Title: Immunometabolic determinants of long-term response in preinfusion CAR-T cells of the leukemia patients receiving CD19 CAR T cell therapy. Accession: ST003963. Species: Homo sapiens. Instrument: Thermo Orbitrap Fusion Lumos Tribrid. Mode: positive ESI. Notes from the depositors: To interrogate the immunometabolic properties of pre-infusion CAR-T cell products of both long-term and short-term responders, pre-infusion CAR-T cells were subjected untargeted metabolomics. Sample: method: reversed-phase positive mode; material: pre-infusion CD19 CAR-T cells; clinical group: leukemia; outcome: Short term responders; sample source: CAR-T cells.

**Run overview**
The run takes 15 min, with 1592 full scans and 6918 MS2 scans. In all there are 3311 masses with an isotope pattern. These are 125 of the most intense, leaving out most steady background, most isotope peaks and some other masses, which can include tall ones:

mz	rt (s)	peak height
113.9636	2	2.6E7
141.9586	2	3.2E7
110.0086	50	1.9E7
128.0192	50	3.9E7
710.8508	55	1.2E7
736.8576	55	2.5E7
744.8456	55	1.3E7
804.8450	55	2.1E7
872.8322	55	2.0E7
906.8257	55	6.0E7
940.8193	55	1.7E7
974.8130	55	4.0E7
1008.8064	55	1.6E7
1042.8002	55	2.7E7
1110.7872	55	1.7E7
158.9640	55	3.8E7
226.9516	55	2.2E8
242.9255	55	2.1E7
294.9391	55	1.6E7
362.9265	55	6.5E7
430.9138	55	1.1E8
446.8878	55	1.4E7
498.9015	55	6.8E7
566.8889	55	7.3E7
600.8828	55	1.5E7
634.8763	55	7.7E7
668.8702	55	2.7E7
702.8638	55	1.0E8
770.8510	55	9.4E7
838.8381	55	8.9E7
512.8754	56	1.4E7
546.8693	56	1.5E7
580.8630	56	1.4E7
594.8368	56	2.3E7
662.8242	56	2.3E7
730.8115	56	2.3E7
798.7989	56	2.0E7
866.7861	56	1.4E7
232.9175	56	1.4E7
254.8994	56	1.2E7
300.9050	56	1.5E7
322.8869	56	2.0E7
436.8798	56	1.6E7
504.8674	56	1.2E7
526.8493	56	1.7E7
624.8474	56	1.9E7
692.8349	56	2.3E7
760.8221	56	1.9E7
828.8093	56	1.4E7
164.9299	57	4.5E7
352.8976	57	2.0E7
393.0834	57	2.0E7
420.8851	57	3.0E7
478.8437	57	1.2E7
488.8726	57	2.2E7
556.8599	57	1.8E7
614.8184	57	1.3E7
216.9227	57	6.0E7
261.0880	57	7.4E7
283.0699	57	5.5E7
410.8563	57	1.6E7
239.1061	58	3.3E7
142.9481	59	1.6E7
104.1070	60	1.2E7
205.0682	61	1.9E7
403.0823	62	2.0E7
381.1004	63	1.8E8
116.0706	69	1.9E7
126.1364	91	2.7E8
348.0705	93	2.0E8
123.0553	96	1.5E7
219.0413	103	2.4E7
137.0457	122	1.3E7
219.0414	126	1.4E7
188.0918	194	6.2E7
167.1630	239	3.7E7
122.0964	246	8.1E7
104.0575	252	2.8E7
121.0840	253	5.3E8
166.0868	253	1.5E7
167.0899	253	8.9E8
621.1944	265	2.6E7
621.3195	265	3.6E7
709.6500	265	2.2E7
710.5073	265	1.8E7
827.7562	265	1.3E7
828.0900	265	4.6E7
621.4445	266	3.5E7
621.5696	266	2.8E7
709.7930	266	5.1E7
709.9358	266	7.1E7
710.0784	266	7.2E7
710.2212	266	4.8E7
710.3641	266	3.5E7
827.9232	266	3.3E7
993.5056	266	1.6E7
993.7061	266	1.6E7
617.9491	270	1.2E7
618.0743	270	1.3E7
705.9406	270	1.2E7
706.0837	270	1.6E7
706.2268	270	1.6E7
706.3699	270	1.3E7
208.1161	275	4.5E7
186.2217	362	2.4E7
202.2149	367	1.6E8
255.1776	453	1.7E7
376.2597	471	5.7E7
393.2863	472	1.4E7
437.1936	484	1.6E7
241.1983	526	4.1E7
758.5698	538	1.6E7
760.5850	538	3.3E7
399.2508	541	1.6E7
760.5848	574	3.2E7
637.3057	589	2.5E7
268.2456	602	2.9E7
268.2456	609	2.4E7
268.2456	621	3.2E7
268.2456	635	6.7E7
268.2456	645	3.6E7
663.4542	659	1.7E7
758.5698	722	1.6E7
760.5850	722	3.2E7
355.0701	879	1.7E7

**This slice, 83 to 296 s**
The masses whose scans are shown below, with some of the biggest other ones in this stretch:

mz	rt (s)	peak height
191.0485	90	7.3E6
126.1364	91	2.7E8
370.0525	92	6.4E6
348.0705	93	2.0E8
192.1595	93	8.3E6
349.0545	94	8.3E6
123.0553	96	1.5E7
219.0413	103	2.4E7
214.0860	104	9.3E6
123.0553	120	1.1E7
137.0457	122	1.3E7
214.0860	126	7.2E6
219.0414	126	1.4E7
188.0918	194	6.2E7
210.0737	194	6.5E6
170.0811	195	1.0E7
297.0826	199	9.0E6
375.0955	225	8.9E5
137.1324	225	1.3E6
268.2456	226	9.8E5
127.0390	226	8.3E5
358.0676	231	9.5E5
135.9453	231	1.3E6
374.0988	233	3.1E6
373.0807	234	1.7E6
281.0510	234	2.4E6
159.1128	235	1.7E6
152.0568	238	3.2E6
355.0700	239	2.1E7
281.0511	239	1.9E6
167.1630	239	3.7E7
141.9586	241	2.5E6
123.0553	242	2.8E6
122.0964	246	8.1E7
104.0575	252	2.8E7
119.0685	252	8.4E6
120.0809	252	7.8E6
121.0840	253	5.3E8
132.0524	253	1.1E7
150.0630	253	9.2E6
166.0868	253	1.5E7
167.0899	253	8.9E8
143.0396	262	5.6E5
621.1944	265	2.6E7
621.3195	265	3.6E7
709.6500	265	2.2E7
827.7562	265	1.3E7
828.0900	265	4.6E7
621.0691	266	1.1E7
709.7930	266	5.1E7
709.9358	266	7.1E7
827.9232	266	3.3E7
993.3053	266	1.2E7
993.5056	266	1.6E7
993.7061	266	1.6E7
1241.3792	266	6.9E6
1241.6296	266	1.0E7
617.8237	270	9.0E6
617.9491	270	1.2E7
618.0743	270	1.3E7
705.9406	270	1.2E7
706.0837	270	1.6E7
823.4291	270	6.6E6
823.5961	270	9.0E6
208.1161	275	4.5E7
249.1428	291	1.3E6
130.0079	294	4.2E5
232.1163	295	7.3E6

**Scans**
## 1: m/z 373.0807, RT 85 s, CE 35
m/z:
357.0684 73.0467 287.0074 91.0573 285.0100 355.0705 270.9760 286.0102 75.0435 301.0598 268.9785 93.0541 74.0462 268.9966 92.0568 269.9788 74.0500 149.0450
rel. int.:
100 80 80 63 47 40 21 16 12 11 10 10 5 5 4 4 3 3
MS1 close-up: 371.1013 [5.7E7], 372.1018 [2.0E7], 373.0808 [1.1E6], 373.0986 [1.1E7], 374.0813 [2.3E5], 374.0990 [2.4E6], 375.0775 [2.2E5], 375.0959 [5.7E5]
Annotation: Reads as siloxane background ion. Estimated probability 0.95. The spectrum may be mixed.

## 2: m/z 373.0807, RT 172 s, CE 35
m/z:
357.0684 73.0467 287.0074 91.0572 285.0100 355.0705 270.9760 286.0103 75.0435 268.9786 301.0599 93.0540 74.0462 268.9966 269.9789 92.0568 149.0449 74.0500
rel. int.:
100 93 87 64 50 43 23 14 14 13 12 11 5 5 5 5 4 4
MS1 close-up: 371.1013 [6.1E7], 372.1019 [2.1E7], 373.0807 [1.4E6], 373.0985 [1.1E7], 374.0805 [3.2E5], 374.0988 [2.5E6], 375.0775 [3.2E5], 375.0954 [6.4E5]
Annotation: Reads as siloxane background ion. Estimated probability 0.95. The spectrum may be mixed.

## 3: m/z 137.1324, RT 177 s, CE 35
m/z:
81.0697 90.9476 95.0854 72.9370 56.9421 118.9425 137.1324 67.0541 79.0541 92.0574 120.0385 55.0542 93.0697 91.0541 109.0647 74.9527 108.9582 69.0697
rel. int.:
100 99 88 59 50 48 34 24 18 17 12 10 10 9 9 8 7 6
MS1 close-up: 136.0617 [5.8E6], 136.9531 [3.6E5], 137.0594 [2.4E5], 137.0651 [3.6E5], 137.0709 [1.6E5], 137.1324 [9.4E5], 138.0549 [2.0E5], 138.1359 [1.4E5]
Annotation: Ion formula C10H17+; adduct and structure open. The spectrum may be mixed.

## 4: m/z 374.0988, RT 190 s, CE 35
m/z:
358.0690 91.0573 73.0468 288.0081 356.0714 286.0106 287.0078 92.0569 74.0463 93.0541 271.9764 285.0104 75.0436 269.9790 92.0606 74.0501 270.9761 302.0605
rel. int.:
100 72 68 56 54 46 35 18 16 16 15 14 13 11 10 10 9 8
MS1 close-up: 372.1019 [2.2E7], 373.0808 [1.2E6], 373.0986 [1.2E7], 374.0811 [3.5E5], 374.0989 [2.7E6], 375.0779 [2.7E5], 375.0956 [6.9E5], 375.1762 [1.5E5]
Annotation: Low-mass fragments fit 93.0541 C3H9O3+, 75.0436 C3H7O2+. Formula: undetermined. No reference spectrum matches.

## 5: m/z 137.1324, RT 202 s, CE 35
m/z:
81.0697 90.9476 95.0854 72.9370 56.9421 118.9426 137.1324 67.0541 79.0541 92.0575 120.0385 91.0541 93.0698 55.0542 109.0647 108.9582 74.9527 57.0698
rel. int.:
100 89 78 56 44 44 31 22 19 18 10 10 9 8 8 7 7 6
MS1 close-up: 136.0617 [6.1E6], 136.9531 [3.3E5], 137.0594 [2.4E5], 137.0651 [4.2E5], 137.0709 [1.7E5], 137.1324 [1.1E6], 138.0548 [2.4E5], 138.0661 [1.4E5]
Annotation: Ion formula C10H17+; adduct and structure open. The spectrum may be mixed.

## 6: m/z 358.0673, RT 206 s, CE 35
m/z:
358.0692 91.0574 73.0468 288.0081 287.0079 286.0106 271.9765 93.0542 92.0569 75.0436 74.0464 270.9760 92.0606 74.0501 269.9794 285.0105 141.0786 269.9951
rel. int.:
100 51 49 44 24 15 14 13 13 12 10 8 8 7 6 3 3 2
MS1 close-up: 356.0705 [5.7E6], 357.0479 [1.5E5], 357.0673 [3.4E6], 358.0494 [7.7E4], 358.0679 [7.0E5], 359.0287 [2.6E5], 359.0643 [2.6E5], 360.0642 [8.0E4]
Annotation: Low-mass fragments fit 93.0542 C3H9O3+, 75.0436 C3H7O2+. Formula: undetermined. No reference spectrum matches.

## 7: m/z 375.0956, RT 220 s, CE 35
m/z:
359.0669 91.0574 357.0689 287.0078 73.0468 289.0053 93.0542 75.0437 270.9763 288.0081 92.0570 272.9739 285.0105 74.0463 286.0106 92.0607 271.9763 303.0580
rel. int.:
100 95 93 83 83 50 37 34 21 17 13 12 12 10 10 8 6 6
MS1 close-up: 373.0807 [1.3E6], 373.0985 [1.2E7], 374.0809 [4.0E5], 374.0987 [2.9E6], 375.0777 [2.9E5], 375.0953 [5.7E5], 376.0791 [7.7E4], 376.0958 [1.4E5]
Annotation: Low-mass fragments fit 93.0542 C3H9O3+, 75.0437 C3H7O2+. Formula: undetermined. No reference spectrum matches.

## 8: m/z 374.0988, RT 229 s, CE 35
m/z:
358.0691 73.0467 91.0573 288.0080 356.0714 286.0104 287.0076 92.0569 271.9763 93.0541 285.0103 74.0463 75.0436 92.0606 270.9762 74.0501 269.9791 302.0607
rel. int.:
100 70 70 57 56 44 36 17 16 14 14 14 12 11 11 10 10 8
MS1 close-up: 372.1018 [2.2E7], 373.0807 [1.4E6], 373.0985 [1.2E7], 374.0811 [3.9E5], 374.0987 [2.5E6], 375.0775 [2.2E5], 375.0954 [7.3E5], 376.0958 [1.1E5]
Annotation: Low-mass fragments fit 93.0541 C3H9O3+, 75.0436 C3H7O2+. Formula: undetermined. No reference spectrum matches.

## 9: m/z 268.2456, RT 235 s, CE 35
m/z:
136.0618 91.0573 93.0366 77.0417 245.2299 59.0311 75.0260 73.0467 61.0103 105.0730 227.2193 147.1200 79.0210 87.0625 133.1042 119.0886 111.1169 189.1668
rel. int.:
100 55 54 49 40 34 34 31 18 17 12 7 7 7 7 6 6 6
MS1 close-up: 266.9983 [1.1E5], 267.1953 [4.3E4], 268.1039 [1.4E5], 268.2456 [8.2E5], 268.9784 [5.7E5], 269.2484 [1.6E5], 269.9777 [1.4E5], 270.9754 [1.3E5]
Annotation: Formula: undetermined. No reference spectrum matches.

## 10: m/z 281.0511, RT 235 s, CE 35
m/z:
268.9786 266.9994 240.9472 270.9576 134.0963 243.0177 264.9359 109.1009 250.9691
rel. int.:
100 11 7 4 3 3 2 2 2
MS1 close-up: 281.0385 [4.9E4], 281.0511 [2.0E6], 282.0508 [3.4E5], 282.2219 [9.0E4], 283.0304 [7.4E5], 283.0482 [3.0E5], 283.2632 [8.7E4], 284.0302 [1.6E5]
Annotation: Reads as inorganic or metal-containing ion. Estimated probability 0.80.

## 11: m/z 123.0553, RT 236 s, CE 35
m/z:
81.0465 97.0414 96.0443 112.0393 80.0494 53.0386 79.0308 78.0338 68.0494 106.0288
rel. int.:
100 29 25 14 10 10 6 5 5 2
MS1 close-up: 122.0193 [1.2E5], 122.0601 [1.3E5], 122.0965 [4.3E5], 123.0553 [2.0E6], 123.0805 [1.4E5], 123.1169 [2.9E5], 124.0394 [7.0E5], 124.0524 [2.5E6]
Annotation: Ion formula C6H7N2O+; adduct and structure open. Much of the strong signal is not assigned to this ion.

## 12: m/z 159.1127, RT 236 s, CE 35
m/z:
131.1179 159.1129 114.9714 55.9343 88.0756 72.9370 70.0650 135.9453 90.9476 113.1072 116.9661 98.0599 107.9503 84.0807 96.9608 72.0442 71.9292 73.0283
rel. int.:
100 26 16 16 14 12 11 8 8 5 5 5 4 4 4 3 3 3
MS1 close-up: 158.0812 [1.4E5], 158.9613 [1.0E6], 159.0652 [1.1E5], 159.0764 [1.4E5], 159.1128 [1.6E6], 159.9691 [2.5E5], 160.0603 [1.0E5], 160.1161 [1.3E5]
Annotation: Tentatively 4-(2-hydroxyethyl)piperazine-1-carbaldehyde, O=CN1CCN(CCO)CC1 or a related isomer (C7H14N2O2, [M+H]+). Estimated probability 0.52.
Possible structures for C7H14N2O2 [M+H]+ (probability):
- 4-(2-hydroxyethyl)piperazine-1-carbaldehyde, O=CN1CCN(CCO)CC1 42%
- 2-(2-hydroxyethyl)piperazine-1-carbaldehyde, O=CN1CCNCC1CCO 3%
- something else 55%
Peak assignments:
- 159.1129 precursor
- 131.1179 C6H15N2O+ (loss of CO)
- 113.1072 C6H13N2+ (loss of CH2O2)
- 98.0599 C5H8NO+ (loss of C2H7NO)
- 88.0756 C4H10NO+ (loss of C3H5NO)
- 70.0650 C4H8N+ (loss of C3H7NO2)

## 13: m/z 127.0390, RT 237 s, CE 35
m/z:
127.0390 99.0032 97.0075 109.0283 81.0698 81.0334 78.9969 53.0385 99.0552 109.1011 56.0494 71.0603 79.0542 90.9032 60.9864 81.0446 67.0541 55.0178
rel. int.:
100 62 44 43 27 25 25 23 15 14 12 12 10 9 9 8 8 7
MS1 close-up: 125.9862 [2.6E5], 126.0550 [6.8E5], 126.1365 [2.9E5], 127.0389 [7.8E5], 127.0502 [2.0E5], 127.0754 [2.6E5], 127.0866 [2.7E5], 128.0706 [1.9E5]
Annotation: Ion formula C6H7O3+; adduct and structure open. The spectrum may be mixed.

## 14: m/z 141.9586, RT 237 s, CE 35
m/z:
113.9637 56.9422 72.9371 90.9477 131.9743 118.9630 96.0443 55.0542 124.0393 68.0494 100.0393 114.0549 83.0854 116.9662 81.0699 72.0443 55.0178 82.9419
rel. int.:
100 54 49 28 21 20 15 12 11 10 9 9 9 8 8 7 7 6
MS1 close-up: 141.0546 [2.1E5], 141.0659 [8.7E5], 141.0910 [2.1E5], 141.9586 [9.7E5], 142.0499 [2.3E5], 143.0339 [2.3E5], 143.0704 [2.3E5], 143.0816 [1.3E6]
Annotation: Reads as iron adduct ion (FeC3H4NO2+). Estimated probability 0.97.

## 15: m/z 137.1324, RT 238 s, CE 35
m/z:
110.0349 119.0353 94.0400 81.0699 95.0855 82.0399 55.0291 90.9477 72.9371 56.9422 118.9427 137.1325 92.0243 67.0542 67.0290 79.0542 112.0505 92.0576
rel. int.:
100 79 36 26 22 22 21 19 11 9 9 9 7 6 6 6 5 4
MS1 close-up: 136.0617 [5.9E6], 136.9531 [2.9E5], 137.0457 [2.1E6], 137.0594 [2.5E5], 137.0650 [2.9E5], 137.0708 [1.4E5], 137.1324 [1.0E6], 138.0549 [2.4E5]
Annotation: Ion formula C10H17+; adduct and structure open. The spectrum may be mixed.

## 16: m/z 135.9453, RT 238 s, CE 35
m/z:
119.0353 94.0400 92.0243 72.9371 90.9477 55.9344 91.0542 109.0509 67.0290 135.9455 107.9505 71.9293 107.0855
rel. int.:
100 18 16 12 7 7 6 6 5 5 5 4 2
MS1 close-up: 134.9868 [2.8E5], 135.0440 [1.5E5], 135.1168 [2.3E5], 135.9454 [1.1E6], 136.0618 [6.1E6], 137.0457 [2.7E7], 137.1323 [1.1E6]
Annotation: Formula: undetermined. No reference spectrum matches. The spectrum may be mixed.

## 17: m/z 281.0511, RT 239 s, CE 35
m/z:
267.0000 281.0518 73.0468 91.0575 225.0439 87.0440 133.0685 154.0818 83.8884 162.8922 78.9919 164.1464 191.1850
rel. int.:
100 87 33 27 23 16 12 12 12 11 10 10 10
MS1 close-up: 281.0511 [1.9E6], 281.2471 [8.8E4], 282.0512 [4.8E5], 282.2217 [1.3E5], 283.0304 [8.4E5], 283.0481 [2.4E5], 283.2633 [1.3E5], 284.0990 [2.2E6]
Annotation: Reads as siloxane background ion. Estimated probability 0.95.

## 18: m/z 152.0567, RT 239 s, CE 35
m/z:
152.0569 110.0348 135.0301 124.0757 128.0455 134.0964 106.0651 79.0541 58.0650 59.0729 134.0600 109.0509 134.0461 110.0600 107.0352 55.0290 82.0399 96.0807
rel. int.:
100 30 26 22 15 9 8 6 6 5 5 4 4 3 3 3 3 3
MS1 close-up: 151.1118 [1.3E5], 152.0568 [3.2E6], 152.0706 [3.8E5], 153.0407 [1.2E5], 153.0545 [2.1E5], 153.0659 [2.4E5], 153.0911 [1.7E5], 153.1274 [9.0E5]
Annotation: Ion formula C5H6N5O+; adduct and structure open.

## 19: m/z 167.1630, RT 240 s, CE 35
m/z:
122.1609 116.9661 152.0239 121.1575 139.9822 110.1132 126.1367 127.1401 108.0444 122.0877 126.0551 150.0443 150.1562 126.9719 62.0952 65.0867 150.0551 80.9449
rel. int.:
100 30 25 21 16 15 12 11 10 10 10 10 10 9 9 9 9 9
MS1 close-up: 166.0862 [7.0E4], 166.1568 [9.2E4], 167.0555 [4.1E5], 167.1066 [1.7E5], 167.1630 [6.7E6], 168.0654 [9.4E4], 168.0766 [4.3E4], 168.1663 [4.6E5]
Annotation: Losses from the precursor: CH2O2 to 121.1575. Formula: undetermined. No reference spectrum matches.

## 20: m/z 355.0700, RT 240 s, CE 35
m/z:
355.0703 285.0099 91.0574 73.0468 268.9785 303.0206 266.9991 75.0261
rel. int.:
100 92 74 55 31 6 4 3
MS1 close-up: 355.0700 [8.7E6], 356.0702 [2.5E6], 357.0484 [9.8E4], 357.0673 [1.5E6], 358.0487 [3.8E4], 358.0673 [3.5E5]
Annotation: Reads as siloxane background ion. Estimated probability 0.95.

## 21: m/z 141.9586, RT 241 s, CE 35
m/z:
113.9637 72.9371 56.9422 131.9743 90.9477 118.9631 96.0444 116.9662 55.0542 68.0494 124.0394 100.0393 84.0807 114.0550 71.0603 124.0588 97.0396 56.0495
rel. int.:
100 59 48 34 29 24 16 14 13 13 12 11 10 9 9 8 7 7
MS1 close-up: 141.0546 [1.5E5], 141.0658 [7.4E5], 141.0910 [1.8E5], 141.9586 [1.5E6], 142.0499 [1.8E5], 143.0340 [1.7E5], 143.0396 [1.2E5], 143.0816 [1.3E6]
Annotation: Reads as iron adduct ion (FeC3H4NO2+). Estimated probability 0.97.

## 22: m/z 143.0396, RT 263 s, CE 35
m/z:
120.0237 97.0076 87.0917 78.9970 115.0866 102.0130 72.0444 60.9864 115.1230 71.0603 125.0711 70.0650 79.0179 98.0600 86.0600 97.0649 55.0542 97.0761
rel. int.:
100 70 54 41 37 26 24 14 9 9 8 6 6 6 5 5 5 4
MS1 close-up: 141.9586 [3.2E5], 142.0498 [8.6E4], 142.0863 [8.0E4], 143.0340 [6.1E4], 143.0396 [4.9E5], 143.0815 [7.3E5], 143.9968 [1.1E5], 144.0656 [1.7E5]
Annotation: Low-mass fragments fit 98.0600 C5H8NO+, 72.0444 C3H6NO+, 70.0650 C4H8N+. Formula: undetermined. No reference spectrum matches. The spectrum may be mixed.

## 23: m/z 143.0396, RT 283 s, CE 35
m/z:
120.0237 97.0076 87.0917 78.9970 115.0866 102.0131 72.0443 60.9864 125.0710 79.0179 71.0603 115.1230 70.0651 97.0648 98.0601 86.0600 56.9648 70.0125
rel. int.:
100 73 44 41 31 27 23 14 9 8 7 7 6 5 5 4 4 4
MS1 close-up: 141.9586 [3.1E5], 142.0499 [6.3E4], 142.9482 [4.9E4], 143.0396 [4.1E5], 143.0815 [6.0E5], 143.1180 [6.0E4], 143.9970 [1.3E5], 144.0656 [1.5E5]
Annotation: Low-mass fragments fit 97.0648 C6H9O+, 72.0443 C3H6NO+, 70.0651 C4H8N+. Formula: undetermined. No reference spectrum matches. The spectrum may be mixed.

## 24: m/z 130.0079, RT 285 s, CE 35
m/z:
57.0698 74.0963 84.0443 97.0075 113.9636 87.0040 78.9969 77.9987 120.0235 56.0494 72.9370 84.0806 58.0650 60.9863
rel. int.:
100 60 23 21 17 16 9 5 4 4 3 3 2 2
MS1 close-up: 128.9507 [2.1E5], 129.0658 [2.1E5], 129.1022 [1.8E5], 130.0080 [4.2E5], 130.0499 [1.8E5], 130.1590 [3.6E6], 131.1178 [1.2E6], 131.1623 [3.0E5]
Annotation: Formula: undetermined. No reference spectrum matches. The spectrum may be mixed.

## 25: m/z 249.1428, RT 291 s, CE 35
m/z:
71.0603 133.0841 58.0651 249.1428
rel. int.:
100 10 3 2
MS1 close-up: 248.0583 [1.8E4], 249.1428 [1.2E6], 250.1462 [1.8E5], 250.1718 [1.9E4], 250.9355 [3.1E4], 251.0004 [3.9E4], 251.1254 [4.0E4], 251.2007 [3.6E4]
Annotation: Low-mass fragments fit 71.0603 C3H7N2+. Candidate ion formulas, none certain: C14H21N2S+, score 0.22. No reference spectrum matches.

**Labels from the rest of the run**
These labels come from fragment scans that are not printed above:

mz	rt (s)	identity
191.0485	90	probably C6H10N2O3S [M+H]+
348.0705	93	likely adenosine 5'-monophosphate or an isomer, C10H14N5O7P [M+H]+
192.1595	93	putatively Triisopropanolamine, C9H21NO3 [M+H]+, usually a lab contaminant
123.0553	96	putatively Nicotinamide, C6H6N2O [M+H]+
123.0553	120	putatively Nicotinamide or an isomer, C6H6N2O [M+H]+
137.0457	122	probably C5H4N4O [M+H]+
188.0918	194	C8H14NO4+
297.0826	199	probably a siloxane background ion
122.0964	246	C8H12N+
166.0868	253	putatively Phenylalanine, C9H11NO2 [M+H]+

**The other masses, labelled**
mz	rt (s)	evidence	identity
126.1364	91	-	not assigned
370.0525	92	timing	probably [M+Na]+ of the molecule that gives 348.0705 (likely adenosine 5'-monophosphate or an isomer)
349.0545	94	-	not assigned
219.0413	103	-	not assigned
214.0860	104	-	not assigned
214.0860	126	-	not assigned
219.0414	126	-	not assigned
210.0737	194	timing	probably [M+Na]+ of the molecule that gives 188.0918 (C8H13NO4)
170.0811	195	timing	probably [M+H-H2O]+ of the molecule that gives 188.0918 (C8H13NO4)
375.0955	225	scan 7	not assigned
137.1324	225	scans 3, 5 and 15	probably C10H17+ (the spectrum may be mixed)
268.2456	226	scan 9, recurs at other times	not assigned (perhaps background, or a peak's tail)
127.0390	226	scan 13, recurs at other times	probably C6H7O3+ (the spectrum may be mixed) (perhaps background, or a peak's tail)
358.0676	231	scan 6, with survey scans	probably an isotope peak of 357.0673
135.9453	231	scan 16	not assigned
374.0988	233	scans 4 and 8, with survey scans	probably an isotope peak of 371.1013
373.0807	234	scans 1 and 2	probably a siloxane background ion
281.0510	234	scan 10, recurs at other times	probably an inorganic or metal-containing ion (perhaps background, or a peak's tail)
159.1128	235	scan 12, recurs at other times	tentatively 4-(2-hydroxyethyl)piperazine-1-carbaldehyde or an isomer, C7H14N2O2 [M+H]+, usually a lab contaminant (perhaps background, or a peak's tail)
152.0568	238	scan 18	probably C5H6N5O+
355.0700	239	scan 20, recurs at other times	probably a siloxane background ion (perhaps background, or a peak's tail)
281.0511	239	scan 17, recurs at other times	probably a siloxane background ion (perhaps background, or a peak's tail)
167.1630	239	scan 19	not assigned
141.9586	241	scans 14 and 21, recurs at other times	probably an iron adduct ion (perhaps background, or a peak's tail)
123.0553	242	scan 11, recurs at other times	probably C6H7N2O+ (the spectrum may be mixed) (perhaps background, or a peak's tail)
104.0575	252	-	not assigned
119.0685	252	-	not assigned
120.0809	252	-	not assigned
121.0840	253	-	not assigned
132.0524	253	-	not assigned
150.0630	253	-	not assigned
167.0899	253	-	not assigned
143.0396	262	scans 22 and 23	not assigned
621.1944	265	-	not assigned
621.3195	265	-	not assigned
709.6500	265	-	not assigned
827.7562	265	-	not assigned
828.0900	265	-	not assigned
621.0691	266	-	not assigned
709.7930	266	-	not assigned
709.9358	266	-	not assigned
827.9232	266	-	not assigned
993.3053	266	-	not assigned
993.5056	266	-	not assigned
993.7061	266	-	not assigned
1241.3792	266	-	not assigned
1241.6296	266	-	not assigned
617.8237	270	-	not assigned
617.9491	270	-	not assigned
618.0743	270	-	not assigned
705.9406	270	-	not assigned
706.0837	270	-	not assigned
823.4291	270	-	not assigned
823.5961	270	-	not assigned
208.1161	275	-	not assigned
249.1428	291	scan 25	not assigned
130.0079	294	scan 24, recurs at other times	not assigned (perhaps background, or a peak's tail)
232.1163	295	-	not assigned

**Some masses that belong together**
- At 93 s, 2 masses probably come from one molecule, likely adenosine 5'-monophosphate or an isomer (C10H14N5O7P): 348.0705 [M+H]+ and 370.0525 [M+Na]+.
- At 194 s, 3 masses probably come from one molecule, C8H13NO4: 188.0918 [M+H]+, 210.0737 [M+Na]+ and 170.0811 [M+H-H2O]+.